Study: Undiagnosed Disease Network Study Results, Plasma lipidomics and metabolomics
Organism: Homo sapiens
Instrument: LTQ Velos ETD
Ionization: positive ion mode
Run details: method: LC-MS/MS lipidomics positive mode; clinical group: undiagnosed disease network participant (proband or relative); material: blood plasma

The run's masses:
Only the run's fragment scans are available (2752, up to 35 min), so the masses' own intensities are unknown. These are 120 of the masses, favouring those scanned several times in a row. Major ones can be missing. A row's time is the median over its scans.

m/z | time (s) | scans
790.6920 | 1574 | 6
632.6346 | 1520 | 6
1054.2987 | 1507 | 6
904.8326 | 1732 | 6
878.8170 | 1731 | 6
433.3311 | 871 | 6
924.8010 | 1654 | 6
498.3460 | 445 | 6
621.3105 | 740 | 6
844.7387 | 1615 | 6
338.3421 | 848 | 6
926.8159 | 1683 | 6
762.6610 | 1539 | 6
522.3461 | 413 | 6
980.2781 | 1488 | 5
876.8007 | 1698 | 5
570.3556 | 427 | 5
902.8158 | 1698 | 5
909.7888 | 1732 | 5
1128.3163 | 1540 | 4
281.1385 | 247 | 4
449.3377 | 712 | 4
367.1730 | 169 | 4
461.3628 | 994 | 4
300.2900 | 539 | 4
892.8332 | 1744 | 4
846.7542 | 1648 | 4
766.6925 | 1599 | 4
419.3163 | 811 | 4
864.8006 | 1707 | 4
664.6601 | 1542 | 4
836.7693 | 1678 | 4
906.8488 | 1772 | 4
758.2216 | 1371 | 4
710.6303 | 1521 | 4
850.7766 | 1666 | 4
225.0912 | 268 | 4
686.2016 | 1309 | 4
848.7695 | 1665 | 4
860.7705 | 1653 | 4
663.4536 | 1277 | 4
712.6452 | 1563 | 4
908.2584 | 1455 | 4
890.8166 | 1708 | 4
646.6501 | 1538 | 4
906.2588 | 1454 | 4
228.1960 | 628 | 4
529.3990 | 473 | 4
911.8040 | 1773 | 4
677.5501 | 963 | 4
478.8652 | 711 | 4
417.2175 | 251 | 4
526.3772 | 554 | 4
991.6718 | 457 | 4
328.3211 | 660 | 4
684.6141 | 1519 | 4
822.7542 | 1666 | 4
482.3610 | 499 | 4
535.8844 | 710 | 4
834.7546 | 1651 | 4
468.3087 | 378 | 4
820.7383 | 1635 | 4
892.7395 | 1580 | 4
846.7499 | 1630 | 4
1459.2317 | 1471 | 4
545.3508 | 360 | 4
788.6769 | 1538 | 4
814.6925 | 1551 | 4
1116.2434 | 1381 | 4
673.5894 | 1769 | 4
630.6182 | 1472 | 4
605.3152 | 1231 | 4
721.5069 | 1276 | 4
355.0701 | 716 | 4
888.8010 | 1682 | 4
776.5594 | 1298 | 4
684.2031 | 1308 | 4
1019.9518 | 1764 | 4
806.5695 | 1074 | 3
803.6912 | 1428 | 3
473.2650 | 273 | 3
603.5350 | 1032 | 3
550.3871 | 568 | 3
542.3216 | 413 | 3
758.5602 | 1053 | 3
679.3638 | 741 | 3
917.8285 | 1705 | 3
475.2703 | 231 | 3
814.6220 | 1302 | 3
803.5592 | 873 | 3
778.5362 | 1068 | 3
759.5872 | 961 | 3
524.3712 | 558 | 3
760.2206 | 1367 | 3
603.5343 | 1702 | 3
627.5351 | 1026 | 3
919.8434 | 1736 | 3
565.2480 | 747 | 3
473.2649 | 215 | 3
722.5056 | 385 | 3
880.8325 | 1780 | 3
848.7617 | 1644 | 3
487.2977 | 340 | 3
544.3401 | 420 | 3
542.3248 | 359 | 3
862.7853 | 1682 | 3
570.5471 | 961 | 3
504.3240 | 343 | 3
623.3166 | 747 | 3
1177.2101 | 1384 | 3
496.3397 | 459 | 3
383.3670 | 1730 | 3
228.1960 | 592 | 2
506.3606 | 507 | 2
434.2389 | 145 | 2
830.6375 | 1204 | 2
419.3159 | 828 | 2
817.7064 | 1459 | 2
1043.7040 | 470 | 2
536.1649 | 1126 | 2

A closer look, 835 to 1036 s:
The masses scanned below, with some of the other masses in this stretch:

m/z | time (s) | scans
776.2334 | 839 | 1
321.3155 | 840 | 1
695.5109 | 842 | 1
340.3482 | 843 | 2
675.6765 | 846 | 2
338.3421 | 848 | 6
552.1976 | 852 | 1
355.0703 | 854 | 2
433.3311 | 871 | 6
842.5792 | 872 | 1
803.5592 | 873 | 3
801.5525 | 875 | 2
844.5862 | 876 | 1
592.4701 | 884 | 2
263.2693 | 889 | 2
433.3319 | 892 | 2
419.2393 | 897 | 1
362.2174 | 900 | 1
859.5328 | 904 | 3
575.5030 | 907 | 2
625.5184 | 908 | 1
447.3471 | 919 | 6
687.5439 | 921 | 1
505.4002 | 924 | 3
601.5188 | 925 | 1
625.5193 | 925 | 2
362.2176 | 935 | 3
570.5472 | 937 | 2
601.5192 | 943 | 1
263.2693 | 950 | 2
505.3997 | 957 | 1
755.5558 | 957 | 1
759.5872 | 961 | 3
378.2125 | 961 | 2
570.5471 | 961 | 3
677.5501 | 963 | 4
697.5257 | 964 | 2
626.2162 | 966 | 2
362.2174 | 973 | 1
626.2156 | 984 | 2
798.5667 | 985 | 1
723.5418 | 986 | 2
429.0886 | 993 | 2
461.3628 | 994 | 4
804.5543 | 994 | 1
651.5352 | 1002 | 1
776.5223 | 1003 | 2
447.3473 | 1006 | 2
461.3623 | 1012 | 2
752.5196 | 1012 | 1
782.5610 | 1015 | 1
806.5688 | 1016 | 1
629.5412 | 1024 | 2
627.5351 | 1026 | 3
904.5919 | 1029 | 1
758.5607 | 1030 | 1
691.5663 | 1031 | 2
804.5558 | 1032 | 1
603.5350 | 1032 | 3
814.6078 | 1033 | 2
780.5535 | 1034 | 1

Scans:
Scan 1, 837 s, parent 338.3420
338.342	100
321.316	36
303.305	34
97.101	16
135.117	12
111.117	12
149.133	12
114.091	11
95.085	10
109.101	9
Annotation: Lipid FA 22:1 amide (C22H43NO, [M+H]+), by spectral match. Double-bond position and branching are not determined. (fatty acid amide).
Peak formulas, by exact mass: 338.342 = C22H44NO+ precursor | 321.316 = C22H41O+ loss of NH3 | 303.305 = C22H39+ loss of H2O + NH3 | 149.133 = C11H17+ | 135.117 = C10H15+ | 114.091 = C6H12NO+ | 111.117 = C8H15+ | 109.101 = C8H13+ | 97.101 = C7H13+

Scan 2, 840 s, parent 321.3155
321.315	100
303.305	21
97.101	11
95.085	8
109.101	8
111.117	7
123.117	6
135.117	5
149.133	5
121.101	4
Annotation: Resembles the [M+H-H2O]+ spectrum of Lactobacillic acid (CCCCCCC1CC1CCCCCCCCCC(=O)O, m/z 279.2682); the precursor differs by +C3H6. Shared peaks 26, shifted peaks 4. Ion formula C22H41O+.
Peak formulas, by exact mass: 321.315 = C22H41O+ precursor | 303.305 = C22H39+ loss of H2O | 149.133 = C11H17+ | 135.117 = C10H15+ | 123.117 = C9H15+ | 121.101 = C9H13+ | 111.117 = C8H15+ | 109.101 = C8H13+ | 97.101 = C7H13+ | 95.085 = C7H11+

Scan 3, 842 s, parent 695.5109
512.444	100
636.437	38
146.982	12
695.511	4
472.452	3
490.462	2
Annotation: Likely formula C37H73N2O6P ([M+Na]+, ion C37H73N2NaO6P+). (p = 0.99). Class: Sphingolipids.
Peak formulas, by exact mass: 695.511 = C37H73N2NaO6P+ precursor | 636.437 = C34H64NNaO6P+ loss of C3H9N | 512.444 = C32H59NNaO2+ | 146.982 = C2H5NaO4P+

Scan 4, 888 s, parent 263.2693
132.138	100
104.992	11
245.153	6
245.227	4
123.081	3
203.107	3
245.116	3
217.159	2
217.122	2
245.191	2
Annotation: Best ion formula, uncertain: C14H35N2O2+. (p = 0.74).
Peak formulas, by exact mass: 132.138 = C7H18NO+

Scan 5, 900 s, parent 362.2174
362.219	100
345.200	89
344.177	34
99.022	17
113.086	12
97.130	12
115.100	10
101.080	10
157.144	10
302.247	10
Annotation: Ion formula C17H32NO7+; adduct and structure open. This scan alone may not settle the call.

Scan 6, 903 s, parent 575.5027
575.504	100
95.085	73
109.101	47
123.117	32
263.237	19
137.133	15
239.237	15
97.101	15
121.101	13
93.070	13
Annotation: Ion formula C37H67O4+; adduct and structure open. (p = 0.99). Class: Glycerolipids.
Peak formulas, by exact mass: 575.504 = C37H67O4+ precursor | 263.237 = C18H31O+ | 239.237 = C16H31O+ | 137.133 = C10H17+ | 123.117 = C9H15+ | 121.101 = C9H13+ | 109.101 = C8H13+ | 97.101 = C7H13+ | 95.085 = C7H11+ | 93.070 = C7H9+

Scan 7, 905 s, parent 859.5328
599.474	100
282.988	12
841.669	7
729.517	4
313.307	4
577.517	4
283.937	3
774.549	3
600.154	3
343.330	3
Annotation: Likely formula C45H79O13P ([M+H]+, ion C45H80O13P+). This scan alone may not settle the call. (p = 0.71)

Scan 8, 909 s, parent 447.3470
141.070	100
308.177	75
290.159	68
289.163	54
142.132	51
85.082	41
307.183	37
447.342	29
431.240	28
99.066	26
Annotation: Best ion formula, uncertain: C28H47O4+. Much of the strong signal is not assigned to this ion.

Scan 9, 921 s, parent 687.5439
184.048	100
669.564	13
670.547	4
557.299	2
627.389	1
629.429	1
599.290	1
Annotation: Ion formula C38H76N2O6P+; adduct and structure open. This scan alone may not settle the call.

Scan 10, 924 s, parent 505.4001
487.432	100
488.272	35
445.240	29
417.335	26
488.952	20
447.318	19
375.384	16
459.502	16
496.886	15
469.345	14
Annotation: Best ion formula, uncertain: C30H53N2O4+. This scan alone may not settle the call.

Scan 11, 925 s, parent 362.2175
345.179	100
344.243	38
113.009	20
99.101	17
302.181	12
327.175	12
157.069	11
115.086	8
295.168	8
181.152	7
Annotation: Ion formula C17H32NO7+; adduct and structure open. This scan alone may not settle the call.

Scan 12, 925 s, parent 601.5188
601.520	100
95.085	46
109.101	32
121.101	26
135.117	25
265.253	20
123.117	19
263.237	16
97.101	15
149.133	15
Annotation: Likely formula C39H70O5 ([M+H-H2O]+, ion C39H69O4+). (p = 0.84).
Peak formulas, by exact mass: 601.520 = C39H69O4+ precursor | 265.253 = C18H33O+ | 263.237 = C18H31O+ | 149.133 = C11H17+ | 135.117 = C10H15+ | 123.117 = C9H15+ | 121.101 = C9H13+ | 109.101 = C8H13+ | 97.101 = C7H13+ | 95.085 = C7H11+

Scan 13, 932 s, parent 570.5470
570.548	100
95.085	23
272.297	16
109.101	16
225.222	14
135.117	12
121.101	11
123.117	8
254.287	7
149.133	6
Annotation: Low-mass fragments fit 149.133 C11H17+, 135.117 C10H15+, 123.117 C9H15+, 121.101 C9H13+, 109.101 C8H13+, 95.085 C7H11+.

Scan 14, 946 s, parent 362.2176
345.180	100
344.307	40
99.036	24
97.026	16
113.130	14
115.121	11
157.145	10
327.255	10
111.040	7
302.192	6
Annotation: Ion formula C17H32NO7+; adduct and structure open. This scan alone may not settle the call.

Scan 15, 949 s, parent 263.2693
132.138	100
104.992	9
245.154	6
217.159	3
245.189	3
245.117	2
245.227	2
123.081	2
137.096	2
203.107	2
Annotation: Best ion formula, uncertain: C14H35N2O2+. (p = 0.74).
Peak formulas, by exact mass: 132.138 = C7H18NO+

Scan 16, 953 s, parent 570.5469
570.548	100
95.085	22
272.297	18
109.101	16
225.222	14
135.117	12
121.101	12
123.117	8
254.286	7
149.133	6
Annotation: Low-mass fragments fit 149.133 C11H17+, 135.117 C10H15+, 123.117 C9H15+, 121.101 C9H13+, 109.101 C8H13+, 95.085 C7H11+.

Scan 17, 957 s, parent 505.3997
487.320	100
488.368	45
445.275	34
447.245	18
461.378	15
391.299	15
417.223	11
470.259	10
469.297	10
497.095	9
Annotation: Best ion formula, uncertain: C30H53N2O4+. This scan alone may not settle the call.

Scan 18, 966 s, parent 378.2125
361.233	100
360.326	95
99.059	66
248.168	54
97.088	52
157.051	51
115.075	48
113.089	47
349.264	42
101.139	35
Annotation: Best ion formula, uncertain: C17H32NO8+. This scan alone may not settle the call.

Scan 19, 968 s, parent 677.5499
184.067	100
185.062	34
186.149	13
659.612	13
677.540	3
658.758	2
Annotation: Best ion formula, uncertain: C37H76N2O6P+. What was isolated is the M+2 isotope of that ion.

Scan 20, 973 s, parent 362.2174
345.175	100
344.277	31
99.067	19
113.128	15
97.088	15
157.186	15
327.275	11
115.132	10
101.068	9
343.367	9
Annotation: Ion formula C17H32NO7+; adduct and structure open. This scan alone may not settle the call.

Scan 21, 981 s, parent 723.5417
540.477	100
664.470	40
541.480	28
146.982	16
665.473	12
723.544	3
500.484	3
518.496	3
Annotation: Tentatively the lipid SM 34:2;O2 (C39H77N2O6P, [M+Na]+). (p = 0.53).
Peak formulas, by exact mass: 723.544 = C39H77N2NaO6P+ precursor | 664.470 = C36H68NNaO6P+ loss of C3H9N | 146.982 = C2H5NaO4P+

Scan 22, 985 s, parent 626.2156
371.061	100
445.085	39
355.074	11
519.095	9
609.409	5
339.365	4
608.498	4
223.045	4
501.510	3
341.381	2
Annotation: Reads as siloxane background ion. This scan alone may not settle the call. (p = 0.93)

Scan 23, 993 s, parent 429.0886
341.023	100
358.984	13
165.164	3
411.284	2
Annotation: Reads as siloxane background ion. This scan alone may not settle the call. (p = 0.90)

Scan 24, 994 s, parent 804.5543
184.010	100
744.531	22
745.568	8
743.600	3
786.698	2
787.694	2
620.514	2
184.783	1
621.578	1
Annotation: Best ion formula, uncertain: C46H79NO8P+. This scan alone may not settle the call.

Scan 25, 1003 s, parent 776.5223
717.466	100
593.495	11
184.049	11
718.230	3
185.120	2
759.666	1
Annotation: Ion formula C42H76NNaO8P+; adduct and structure open. This scan alone may not settle the call.

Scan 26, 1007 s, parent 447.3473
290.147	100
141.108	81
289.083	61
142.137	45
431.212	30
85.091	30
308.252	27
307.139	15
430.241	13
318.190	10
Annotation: Best ion formula, uncertain: C28H47O4+. This scan alone may not settle the call. Much of the strong signal is not assigned to this ion.

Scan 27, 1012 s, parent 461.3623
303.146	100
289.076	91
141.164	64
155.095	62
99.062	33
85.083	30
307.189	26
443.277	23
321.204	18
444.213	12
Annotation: Best ion formula, uncertain: C29H49O4+. This scan alone may not settle the call. Much of the strong signal is not assigned to this ion.

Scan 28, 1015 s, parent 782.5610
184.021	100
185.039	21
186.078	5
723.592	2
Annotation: Best ion formula, uncertain: C44H79NO8P+. What was isolated is the M+2 isotope of that ion.

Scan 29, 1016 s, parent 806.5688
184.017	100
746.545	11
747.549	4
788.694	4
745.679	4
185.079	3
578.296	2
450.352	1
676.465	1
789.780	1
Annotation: Best ion formula, uncertain: C46H81NO8P+. This scan alone may not settle the call.

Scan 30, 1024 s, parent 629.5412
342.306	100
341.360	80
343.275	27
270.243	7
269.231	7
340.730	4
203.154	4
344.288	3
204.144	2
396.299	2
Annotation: Best ion formula, uncertain: C41H71O4+. What was isolated is the M+2 isotope of that ion.

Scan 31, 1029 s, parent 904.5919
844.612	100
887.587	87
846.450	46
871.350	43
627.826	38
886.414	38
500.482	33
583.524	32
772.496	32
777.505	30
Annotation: Best ion formula, uncertain: C47H87NO13P+.

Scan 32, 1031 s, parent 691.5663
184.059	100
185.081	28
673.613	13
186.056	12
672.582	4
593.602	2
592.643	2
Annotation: Reads as inorganic or metal-containing ion. This scan alone may not settle the call. (p = 0.76)

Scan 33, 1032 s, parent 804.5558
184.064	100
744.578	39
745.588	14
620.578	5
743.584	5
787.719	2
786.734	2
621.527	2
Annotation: Best ion formula, uncertain: C46H79NO8P+. This scan alone may not settle the call.

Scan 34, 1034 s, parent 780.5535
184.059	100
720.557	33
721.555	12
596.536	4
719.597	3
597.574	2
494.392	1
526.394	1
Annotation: Best ion formula, uncertain: C44H79NO8P+.

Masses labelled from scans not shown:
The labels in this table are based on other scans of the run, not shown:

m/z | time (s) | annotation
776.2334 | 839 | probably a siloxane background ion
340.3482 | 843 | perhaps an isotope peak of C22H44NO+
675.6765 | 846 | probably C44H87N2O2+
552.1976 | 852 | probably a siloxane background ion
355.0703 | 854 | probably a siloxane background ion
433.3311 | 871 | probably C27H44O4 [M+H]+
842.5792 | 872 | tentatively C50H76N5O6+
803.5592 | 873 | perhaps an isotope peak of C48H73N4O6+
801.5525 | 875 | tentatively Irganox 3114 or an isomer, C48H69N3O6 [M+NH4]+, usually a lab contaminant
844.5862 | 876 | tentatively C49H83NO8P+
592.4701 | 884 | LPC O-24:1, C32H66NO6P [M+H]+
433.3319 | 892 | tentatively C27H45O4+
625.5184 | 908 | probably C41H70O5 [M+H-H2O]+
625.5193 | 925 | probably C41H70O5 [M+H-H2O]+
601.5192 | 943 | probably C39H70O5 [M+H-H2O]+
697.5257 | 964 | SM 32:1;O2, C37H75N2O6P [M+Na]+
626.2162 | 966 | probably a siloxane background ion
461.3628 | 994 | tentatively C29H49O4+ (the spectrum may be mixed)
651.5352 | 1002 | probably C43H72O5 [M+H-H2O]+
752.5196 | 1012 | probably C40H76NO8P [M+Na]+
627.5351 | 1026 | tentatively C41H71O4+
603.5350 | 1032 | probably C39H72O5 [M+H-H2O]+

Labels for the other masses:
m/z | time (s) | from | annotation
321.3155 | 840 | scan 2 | C22H41O+
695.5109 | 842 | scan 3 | probably C37H73N2O6P [M+Na]+
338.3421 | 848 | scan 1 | putatively FA 22:1 amide, C22H43NO [M+H]+, usually a lab contaminant
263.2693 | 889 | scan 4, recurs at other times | tentatively C14H35N2O2+ (perhaps background, or a peak's tail)
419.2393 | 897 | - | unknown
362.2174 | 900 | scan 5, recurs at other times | probably C17H32NO7+ (perhaps background, or a peak's tail)
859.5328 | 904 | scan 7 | probably C45H79O13P [M+H]+
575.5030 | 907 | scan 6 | C37H67O4+
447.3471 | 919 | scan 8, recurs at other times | tentatively C28H47O4+ (the spectrum may be mixed) (perhaps background, or a peak's tail)
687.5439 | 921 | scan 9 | probably C38H76N2O6P+
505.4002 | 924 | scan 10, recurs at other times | tentatively C30H53N2O4+ (perhaps background, or a peak's tail)
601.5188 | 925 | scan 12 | probably C39H70O5 [M+H-H2O]+
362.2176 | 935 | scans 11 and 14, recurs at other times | probably C17H32NO7+ (perhaps background, or a peak's tail)
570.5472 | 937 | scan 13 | unknown
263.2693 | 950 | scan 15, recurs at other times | tentatively C14H35N2O2+ (perhaps background, or a peak's tail)
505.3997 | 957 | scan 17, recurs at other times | tentatively C30H53N2O4+ (perhaps background, or a peak's tail)
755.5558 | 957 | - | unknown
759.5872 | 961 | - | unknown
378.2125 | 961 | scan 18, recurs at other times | tentatively C17H32NO8+ (perhaps background, or a peak's tail)
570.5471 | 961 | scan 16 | unknown
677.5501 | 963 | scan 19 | perhaps an isotope peak of C37H76N2O6P+
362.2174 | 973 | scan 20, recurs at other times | probably C17H32NO7+ (perhaps background, or a peak's tail)
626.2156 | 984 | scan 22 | probably a siloxane background ion
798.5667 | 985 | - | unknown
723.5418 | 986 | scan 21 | tentatively SM 34:2;O2, C39H77N2O6P [M+Na]+
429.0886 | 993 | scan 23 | probably a siloxane background ion
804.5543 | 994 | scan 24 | tentatively C46H79NO8P+
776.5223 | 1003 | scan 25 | probably C42H76NNaO8P+
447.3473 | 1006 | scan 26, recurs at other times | tentatively C28H47O4+ (the spectrum may be mixed) (perhaps background, or a peak's tail)
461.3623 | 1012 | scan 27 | tentatively C29H49O4+ (the spectrum may be mixed)
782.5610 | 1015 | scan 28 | perhaps an isotope peak of C44H79NO8P+
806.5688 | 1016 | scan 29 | tentatively C46H81NO8P+
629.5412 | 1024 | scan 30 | perhaps an isotope peak of C41H71O4+
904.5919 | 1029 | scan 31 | tentatively C47H87NO13P+
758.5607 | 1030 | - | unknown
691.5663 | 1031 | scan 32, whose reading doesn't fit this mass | unknown
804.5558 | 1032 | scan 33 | tentatively C46H79NO8P+
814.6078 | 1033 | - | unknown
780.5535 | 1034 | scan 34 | tentatively C44H79NO8P+